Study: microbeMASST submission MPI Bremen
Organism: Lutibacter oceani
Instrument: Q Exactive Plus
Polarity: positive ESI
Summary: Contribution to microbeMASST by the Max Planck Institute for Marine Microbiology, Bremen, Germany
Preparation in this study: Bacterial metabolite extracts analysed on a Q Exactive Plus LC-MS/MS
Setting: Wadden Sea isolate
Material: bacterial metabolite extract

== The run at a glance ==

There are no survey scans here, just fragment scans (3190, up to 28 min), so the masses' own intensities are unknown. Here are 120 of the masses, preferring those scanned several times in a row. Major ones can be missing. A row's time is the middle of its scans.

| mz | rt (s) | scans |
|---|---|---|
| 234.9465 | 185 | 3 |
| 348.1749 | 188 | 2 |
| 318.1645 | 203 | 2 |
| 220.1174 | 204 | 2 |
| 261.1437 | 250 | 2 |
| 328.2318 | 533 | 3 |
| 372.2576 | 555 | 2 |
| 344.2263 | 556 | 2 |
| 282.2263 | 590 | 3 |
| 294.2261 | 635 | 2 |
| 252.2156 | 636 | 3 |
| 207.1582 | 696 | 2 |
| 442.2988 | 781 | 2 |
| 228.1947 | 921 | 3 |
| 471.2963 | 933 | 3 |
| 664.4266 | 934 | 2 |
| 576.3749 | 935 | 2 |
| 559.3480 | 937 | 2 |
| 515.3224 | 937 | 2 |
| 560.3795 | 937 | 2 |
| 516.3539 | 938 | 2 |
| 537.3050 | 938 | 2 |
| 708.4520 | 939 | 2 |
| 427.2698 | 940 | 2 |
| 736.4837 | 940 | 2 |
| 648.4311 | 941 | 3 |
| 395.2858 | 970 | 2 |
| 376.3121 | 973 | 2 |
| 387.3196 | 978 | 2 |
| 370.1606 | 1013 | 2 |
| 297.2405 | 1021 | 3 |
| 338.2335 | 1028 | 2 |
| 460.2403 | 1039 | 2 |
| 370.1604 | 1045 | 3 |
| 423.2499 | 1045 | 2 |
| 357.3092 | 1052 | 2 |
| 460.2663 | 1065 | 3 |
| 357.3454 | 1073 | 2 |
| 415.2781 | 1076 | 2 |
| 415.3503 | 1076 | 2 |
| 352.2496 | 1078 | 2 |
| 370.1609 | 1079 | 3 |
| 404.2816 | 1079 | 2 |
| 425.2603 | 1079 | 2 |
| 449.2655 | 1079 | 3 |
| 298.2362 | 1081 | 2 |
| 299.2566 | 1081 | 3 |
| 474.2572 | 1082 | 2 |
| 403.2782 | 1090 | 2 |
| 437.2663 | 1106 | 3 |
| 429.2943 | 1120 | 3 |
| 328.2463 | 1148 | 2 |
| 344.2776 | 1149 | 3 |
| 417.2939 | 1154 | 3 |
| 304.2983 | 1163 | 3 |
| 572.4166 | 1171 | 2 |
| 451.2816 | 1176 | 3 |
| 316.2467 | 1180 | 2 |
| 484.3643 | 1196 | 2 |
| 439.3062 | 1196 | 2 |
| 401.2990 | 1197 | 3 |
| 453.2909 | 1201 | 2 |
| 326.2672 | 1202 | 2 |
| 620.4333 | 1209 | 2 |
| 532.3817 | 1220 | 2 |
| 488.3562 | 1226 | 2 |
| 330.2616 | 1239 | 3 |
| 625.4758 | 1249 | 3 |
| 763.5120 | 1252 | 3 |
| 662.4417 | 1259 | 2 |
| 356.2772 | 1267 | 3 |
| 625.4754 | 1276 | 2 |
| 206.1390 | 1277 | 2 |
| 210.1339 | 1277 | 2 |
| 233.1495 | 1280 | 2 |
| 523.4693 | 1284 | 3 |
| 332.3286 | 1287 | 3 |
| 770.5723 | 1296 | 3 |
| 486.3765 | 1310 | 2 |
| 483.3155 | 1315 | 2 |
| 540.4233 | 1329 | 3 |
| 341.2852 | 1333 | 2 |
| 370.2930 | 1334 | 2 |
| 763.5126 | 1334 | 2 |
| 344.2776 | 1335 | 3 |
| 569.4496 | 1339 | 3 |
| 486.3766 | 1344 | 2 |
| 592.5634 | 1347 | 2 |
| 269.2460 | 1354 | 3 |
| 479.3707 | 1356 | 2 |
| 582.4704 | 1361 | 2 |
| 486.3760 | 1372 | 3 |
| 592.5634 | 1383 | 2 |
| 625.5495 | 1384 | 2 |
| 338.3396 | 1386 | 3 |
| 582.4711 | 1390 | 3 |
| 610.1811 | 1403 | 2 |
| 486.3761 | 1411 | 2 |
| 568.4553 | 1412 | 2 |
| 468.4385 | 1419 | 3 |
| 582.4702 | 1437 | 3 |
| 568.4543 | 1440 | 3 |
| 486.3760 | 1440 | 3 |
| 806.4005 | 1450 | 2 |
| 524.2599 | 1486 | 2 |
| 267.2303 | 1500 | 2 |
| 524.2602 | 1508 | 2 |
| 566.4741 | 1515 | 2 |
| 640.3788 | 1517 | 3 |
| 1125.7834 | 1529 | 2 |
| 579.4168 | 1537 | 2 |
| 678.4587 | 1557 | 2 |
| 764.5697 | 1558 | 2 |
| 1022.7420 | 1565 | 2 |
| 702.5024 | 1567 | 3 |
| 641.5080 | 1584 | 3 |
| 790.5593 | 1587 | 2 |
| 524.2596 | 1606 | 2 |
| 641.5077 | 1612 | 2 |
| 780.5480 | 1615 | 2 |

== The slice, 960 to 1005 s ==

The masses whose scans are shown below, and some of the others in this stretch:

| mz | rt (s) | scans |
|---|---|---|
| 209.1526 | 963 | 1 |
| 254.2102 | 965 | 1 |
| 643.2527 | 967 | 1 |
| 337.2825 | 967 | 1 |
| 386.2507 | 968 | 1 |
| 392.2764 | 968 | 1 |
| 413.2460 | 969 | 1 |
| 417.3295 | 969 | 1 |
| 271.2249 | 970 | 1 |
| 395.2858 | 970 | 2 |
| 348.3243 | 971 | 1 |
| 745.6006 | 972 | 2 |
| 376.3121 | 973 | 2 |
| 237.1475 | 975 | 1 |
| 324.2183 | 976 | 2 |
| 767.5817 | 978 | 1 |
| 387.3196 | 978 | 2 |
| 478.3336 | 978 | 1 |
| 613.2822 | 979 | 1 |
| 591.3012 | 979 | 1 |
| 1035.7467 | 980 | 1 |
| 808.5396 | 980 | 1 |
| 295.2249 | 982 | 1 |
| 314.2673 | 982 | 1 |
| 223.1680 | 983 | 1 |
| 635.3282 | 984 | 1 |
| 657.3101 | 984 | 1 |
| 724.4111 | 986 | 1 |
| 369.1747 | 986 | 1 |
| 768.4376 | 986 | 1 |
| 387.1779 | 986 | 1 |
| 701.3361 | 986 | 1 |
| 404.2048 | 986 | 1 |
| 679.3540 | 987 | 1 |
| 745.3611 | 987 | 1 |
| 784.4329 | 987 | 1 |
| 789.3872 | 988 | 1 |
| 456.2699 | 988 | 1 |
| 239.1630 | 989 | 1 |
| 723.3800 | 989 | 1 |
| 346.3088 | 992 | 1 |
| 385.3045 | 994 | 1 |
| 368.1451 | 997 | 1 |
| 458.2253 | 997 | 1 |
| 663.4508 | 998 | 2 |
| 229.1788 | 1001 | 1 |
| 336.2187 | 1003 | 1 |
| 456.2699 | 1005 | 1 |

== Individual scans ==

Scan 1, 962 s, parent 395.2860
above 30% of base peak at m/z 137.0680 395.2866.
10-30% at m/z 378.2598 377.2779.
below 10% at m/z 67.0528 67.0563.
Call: Ion C20H40N2NaO4+, likely [M+Na]+ of C20H40N2O4; structure open. Class: Carboxylic acids and derivatives.
Fragment ions:
- 137.0680 C5H10N2NaO+
- 377.2779 C20H38N2NaO3+ (loss of H2O)
- 378.2598 C20H37NNaO4+ (loss of NH3)
- 395.2866 C20H40N2NaO4+ (precursor)

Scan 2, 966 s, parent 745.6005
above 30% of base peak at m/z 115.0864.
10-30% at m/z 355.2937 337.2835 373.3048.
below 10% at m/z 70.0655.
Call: Elutes with scan 1, and together they fit one molecule, C20H40N2O4, as [M+Na]+ there and [2M+H]+ here. That would make the ion C40H81N4O8+.
Fragment ions:
- 70.0655 C4H8N+
- 115.0864 C5H11N2O+
- 337.2835 C20H37N2O2+
- 355.2937 C20H39N2O3+
- 373.3048 C20H41N2O4+

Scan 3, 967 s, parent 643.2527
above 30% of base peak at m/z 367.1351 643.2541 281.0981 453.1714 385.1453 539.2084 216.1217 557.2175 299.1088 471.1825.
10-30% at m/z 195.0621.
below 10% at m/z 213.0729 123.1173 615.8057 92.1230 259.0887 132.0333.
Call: [M+Na]+ of C28H44O15, probably CC(O)CC(=O)OC(C)CC(=O)OC(C)CC(=O)OC(C)CC(=O)OC(C)CC(=O)OC(C)CC(=O)OC(C)CC(=O)O. Class: Carboxylic acids and derivatives.
Possible structures for C28H44O15 [M+Na]+ (probability):
- CC(O)CC(=O)OC(C)CC(=O)OC(C)CC(=O)OC(C)CC(=O)OC(C)CC(=O)OC(C)CC(=O)OC(C)CC(=O)O, p=78%
- something else, p=22%
Fragment ions:
- 123.1173 C9H15+
- 195.0621 C8H12NaO4+
- 213.0729 C8H14NaO5+
- 281.0981 C12H18NaO6+
- 299.1088 C12H20NaO7+
- 367.1351 C16H24NaO8+
- 385.1453 C16H26NaO9+
- 453.1714 C20H30NaO10+
- 471.1825 C20H32NaO11+
- 539.2084 C24H36NaO12+
- 557.2175 C24H38NaO13+ (loss of C4H6O2)
- 643.2541 C28H44NaO15+ (precursor)

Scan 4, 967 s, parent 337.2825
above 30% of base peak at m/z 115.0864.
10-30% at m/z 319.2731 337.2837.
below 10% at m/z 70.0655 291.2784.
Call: The ion is C20H37N2O2+.
Fragment ions:
- 70.0655 C4H8N+
- 115.0864 C5H11N2O+
- 291.2784 C19H35N2+ (loss of CH2O2)
- 319.2731 C20H35N2O+ (loss of H2O)
- 337.2837 C20H37N2O2+ (precursor)

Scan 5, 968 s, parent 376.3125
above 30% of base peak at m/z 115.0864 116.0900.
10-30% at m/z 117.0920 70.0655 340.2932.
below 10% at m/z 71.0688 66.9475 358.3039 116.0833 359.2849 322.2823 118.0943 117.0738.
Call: Losses from the precursor: 2 H2O to 340.2932. Fragments with one fitting formula: 115.0864 C5H11N2O+, 70.0655 C4H8N+. Commonly read as 70.0655 (proline immonium), though other structures fit. Formula: undetermined. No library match.

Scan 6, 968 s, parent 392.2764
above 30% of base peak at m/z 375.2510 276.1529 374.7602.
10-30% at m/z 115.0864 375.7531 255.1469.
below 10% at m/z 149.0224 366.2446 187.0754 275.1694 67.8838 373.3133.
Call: Ion formula probably C21H39NNaO4+. This ion alone may not settle the call.

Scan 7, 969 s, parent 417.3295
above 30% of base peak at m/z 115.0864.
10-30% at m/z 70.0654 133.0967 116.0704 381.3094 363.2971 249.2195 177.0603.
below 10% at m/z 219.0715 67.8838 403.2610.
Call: Losses from the precursor: 2 H2O to 381.3094. Candidate ion formulas, none certain: C22H45N2O5+, score 0.64. If right, neutral C22H44N2O5, [M+H]+. If C22H45N2O5+: assigned product ions: 381.3094 C22H41N2O3+, 133.0967 C5H13N2O2+, 116.0704 C5H10NO2+, 115.0864 C5H11N2O+, 70.0654 C4H8N+. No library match.

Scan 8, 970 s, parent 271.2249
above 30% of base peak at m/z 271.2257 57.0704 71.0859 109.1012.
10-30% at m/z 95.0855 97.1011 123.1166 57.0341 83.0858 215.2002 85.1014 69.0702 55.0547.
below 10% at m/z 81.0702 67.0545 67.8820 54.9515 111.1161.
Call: The ion is C16H31O3+. Class: Glycerolipids.
Fragment ions:
- 55.0547 C4H7+
- 57.0341 C3H5O+
- 57.0704 C4H9+
- 67.0545 C5H7+
- 69.0702 C5H9+
- 71.0859 C5H11+
- 81.0702 C6H9+
- 83.0858 C6H11+
- 85.1014 C6H13+
- 95.0855 C7H11+
- 97.1011 C7H13+
- 109.1012 C8H13+
- 111.1161 C8H15+
- 123.1166 C9H15+
- 215.2002 C13H27O2+ (loss of C3H4O)
- 271.2257 C16H31O3+ (precursor)

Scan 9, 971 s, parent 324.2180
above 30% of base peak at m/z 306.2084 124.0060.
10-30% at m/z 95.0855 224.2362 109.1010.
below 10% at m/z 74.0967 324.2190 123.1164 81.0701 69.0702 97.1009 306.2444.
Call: Ion C15H34NO4S+, likely [M+H]+ of C15H33NO4S; structure open. Class: Organic sulfonic acids and derivatives.
Possible structures for C15H33NO4S [M+H]+ (probability):
- CCCCCCCCCCCCC(O)C(N)CS(=O)(=O)O (in silico), p=16%
- something else, p=84%
Fragment ions:
- 74.0967 C4H12N+
- 81.0701 C6H9+
- 95.0855 C7H11+
- 109.1010 C8H13+
- 123.1164 C9H15+
- 124.0060 C2H6NO3S+
- 224.2362 C15H30N+
- 306.2084 C15H32NO3S+ (loss of H2O)
- 324.2190 C15H34NO4S+ (precursor)

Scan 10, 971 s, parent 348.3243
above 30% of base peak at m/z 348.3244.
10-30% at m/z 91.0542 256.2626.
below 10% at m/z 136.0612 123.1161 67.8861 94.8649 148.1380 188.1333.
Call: The ion is C23H42NO+. Class: Benzene and substituted derivatives.
Fragment ions:
- 91.0542 C7H7+
- 123.1161 C9H15+
- 256.2626 C16H34NO+ (loss of C7H8)
- 348.3244 C23H42NO+ (precursor)

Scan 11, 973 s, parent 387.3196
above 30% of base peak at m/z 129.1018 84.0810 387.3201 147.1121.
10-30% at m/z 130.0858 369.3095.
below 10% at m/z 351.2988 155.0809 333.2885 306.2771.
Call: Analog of 3-hydroxytetradecanoyl lysine (CCCCCCCCCCCC(O)CC(=O)NC(CCCCN)C(=O)O); mass difference +14.0157, +CH2. Likely C21H42N2O4, observed as [M+H]+. Suggests one more CH2 (methylated form or homolog).
Fragment ions:
- 84.0810 C5H10N+
- 129.1018 C6H13N2O+
- 130.0858 C6H12NO2+
- 147.1121 C6H15N2O2+
- 155.0809 C7H11N2O2+
- 333.2885 C21H37N2O+ (loss of 3 H2O)
- 351.2988 C21H39N2O2+ (loss of 2 H2O)
- 369.3095 C21H41N2O3+ (loss of H2O)
- 387.3201 C21H43N2O4+ (precursor)

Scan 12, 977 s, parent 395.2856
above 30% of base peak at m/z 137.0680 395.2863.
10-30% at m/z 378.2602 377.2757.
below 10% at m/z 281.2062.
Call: Ion C20H40N2NaO4+, likely [M+Na]+ of C20H40N2O4; structure open. Class: Carboxylic acids and derivatives.
Fragment ions:
- 137.0680 C5H10N2NaO+
- 377.2757 C20H38N2NaO3+ (loss of H2O)
- 378.2602 C20H37NNaO4+ (loss of NH3)
- 395.2863 C20H40N2NaO4+ (precursor)

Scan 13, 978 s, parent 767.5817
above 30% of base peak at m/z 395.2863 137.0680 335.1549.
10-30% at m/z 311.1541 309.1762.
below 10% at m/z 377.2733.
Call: Ion C40H80N4NaO8+, likely [2M+Na]+ of C20H40N2O4; structure open. Class: Carboxylic acids and derivatives. This ion alone may not settle the call.
Fragment ions:
- 137.0680 C5H10N2NaO+
- 309.1762 C11H25N4O6+

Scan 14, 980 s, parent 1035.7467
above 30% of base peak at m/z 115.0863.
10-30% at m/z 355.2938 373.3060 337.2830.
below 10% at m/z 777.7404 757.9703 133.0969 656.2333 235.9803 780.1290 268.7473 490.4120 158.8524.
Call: Ion formula probably C62H104N2O8P+.
Fragment ions:
- 115.0863 C5H11N2O+
- 133.0969 C5H13N2O2+
- 337.2830 C20H37N2O2+
- 355.2938 C20H39N2O3+
- 373.3060 C20H41N2O4+

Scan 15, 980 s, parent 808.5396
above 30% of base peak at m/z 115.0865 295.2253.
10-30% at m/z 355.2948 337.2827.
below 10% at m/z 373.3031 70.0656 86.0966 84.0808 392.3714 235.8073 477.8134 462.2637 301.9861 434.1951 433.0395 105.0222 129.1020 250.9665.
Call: Fragments with one fitting formula: 115.0865 C5H11N2O+, 86.0966 C5H12N+, 84.0808 C5H10N+, 70.0656 C4H8N+. Formula: undetermined. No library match.

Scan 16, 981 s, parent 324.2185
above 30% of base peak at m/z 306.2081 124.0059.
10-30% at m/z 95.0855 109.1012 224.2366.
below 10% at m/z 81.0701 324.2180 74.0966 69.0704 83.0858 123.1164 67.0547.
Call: Ion C15H34NO4S+, likely [M+H]+ of C15H33NO4S; structure open. Class: Organic sulfonic acids and derivatives.
Possible structures for C15H33NO4S [M+H]+ (probability):
- CCCCCCCCCCCCC(O)C(N)CS(=O)(=O)O (in silico), p=16%
- something else, p=84%
Fragment ions:
- 69.0704 C5H9+
- 74.0966 C4H12N+
- 81.0701 C6H9+
- 83.0858 C6H11+
- 95.0855 C7H11+
- 109.1012 C8H13+
- 124.0059 C2H6NO3S+
- 224.2366 C15H30N+
- 306.2081 C15H32NO3S+ (loss of H2O)
- 324.2180 C15H34NO4S+ (precursor)

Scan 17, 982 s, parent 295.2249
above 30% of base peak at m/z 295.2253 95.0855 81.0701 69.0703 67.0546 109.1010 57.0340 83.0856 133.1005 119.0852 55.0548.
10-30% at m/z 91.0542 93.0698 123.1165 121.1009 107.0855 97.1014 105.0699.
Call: The ion is C18H31O3+.
Fragment ions:
- 55.0548 C4H7+
- 57.0340 C3H5O+
- 67.0546 C5H7+
- 69.0703 C5H9+
- 81.0701 C6H9+
- 83.0856 C6H11+
- 91.0542 C7H7+
- 93.0698 C7H9+
- 95.0855 C7H11+
- 97.1014 C7H13+
- 105.0699 C8H9+
- 107.0855 C8H11+
- 109.1010 C8H13+
- 119.0852 C9H11+
- 121.1009 C9H13+
- 123.1165 C9H15+
- 133.1005 C10H13+
- 295.2253 C18H31O3+ (precursor)

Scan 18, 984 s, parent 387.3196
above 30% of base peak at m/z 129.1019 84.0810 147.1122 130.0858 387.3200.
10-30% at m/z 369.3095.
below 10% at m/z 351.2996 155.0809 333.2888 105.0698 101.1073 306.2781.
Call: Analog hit: 3-hydroxylauroyl lysine | CCCCCCCCCC(O)CC(=O)NC(CCCCN)C(=O)O | [M+H]+ | delta +42.0470 | +C3H6. Likely C21H42N2O4, observed as [M+H]+. Most simply C3H6 more (longer chain), position undetermined.
Fragment ions:
- 84.0810 C5H10N+
- 101.1073 C5H13N2+
- 129.1019 C6H13N2O+
- 130.0858 C6H12NO2+
- 147.1122 C6H15N2O2+
- 155.0809 C7H11N2O2+
- 306.2781 C20H36NO+
- 333.2888 C21H37N2O+ (loss of 3 H2O)
- 351.2996 C21H39N2O2+ (loss of 2 H2O)
- 369.3095 C21H41N2O3+ (loss of H2O)
- 387.3200 C21H43N2O4+ (precursor)

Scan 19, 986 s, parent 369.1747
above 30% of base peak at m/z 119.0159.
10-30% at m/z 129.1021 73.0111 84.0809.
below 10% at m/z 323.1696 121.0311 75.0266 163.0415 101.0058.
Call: Fragments with one fitting formula: 129.1021 C6H13N2O+, 84.0809 C5H10N+. Formula: undetermined. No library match.

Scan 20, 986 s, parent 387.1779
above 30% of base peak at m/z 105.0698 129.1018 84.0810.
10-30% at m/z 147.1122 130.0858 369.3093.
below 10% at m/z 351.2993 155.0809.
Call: Fragments with one fitting formula: 147.1122 C6H15N2O2+, 130.0858 C6H12NO2+, 129.1018 C6H13N2O+, 105.0698 C8H9+, 84.0810 C5H10N+. Commonly read as 84.0810 (lysine or pipecolate immonium), though other structures fit. Formula: undetermined. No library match.

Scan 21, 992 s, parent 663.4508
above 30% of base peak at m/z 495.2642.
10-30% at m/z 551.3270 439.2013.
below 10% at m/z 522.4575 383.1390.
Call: [M+H]+ of C42H63O4P, probably Tris(2,4-di-tert-butylphenyl)phosphate, CC(C)(C)c1ccc(OP(=O)(Oc2ccc(C(C)(C)C)cc2C(C)(C)C)Oc2ccc(C(C)(C)C)cc2C(C)(C)C)c(C(C)(C)C)c1.
Possible structures for C42H63O4P [M+H]+ (probability):
- Tris(2,4-di-tert-butylphenyl)phosphate, CC(C)(C)c1ccc(OP(=O)(Oc2ccc(C(C)(C)C)cc2C(C)(C)C)Oc2ccc(C(C)(C)C)cc2C(C)(C)C)c(C(C)(C)C)c1, p=78%
- tris(3,5-ditert-butylphenyl) phosphate, CC(C)(C)c1cc(OP(=O)(Oc2cc(C(C)(C)C)cc(C(C)(C)C)c2)Oc2cc(C(C)(C)C)cc(C(C)(C)C)c2)cc(C(C)(C)C)c1, p=4%
- something else, p=18%
Fragment ions:
- 439.2013 C26H32O4P+
- 495.2642 C30H40O4P+
- 551.3270 C34H48O4P+

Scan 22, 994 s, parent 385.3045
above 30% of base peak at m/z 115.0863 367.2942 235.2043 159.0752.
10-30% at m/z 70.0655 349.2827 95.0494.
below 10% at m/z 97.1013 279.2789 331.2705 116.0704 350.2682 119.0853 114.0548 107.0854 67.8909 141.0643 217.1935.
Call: Ion C21H41N2O4+, likely [M+H]+ of C21H40N2O4; structure open. Class: Carboxylic acids and derivatives.
Fragment ions:
- 70.0655 C4H8N+
- 95.0494 C6H7O+
- 97.1013 C7H13+
- 107.0854 C8H11+
- 114.0548 C5H8NO2+
- 115.0863 C5H11N2O+
- 116.0704 C5H10NO2+
- 119.0853 C9H11+
- 159.0752 C6H11N2O3+
- 235.2043 C16H27O+
- 279.2789 C18H35N2+
- 350.2682 C21H36NO3+ (loss of H2O + NH3)
- 367.2942 C21H39N2O3+ (loss of H2O)

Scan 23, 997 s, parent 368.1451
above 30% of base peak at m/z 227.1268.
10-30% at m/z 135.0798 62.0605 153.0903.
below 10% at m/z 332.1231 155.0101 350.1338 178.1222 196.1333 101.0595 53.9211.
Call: Losses from the precursor: C2H8NO4P to 227.1268. Fragments with one fitting formula: 101.0595 C5H9O2+, 62.0605 C2H8NO+. Formula: undetermined. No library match.

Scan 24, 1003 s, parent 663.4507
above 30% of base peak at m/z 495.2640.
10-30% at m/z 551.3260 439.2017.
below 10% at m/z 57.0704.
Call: [M+H]+ of Tris(2,4-di-tert-butylphenyl)phosphate (C42H63O4P); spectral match. O(c1ccc(C(C)(C)C)cc1C(C)(C)C)P(=O)(Oc1ccc(C(C)(C)C)cc1C(C)(C)C)Oc1ccc(C(C)(C)C)cc1C(C)(C)C. Class: Organic phosphoric acids and derivatives.
Fragment ions:
- 439.2017 C26H32O4P+
- 495.2640 C30H40O4P+
- 551.3260 C34H48O4P+

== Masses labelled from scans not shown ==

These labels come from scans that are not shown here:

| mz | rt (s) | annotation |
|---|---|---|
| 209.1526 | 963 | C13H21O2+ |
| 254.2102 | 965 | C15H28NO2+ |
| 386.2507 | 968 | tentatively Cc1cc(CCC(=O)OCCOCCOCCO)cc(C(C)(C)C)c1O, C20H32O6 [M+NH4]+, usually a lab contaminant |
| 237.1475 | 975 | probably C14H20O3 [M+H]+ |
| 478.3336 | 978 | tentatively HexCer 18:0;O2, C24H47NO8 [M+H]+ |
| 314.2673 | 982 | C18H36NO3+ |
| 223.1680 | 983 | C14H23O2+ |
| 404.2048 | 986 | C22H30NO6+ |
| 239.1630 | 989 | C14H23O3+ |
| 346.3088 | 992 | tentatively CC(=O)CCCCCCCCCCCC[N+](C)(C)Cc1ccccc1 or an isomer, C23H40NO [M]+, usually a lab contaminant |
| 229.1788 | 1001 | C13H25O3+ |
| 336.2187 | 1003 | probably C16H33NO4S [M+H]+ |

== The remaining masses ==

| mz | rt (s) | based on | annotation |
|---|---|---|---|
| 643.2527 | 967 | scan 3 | likely CC(O)CC(=O)OC(C)CC(=O)OC(C)CC(=O)OC(C)CC(=O)OC(C)CC(=O)OC(C)CC(=O)OC(C)CC(=O)O, C28H44O15 [M+Na]+, usually a lab contaminant |
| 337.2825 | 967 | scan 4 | C20H37N2O2+ |
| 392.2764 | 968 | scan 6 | tentatively C21H39NNaO4+ |
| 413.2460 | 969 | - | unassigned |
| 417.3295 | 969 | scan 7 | unassigned |
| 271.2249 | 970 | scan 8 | C16H31O3+ |
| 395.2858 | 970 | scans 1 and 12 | probably C20H40N2O4 [M+Na]+ |
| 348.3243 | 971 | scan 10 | C23H42NO+ |
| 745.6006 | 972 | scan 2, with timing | probably [2M+H]+ of the molecule that gives 395.2858 (C20H40N2O4) |
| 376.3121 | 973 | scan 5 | unassigned |
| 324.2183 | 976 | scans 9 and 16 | probably C15H33NO4S [M+H]+ |
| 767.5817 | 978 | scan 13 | probably C20H40N2O4 [2M+Na]+ |
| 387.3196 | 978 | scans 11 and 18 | probably C21H42N2O4 [M+H]+ |
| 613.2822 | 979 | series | likely a PEG-type polymer or detergent, one of a series with steps of C2H4O |
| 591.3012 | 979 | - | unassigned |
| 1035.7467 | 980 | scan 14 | tentatively C62H104N2O8P+ |
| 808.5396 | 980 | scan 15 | unassigned |
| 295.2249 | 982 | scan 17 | C18H31O3+ |
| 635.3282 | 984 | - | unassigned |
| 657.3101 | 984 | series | likely a PEG-type polymer or detergent, one of a series with steps of C2H4O |
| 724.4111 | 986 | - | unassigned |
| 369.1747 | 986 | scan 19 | unassigned |
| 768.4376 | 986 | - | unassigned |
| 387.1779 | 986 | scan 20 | unassigned |
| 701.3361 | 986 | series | likely a PEG-type polymer or detergent, one of a series with steps of C2H4O |
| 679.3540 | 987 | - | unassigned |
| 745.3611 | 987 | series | likely a PEG-type polymer or detergent, one of a series with steps of C2H4O |
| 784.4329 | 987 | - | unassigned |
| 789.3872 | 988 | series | likely a PEG-type polymer or detergent, one of a series with steps of C2H4O |
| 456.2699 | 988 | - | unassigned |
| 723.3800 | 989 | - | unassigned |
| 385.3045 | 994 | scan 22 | probably C21H40N2O4 [M+H]+ |
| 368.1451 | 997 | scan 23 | unassigned |
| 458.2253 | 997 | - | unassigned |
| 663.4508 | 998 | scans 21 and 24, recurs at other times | likely Tris(2,4-di-tert-butylphenyl)phosphate, C42H63O4P [M+H]+, usually a lab contaminant (perhaps background, or a peak's tail) |
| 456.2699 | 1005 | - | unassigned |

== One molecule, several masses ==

- At 970 s, 2 masses probably come from one molecule, C20H40N2O4: 395.2858 [M+Na]+ and 745.6006 [2M+H]+.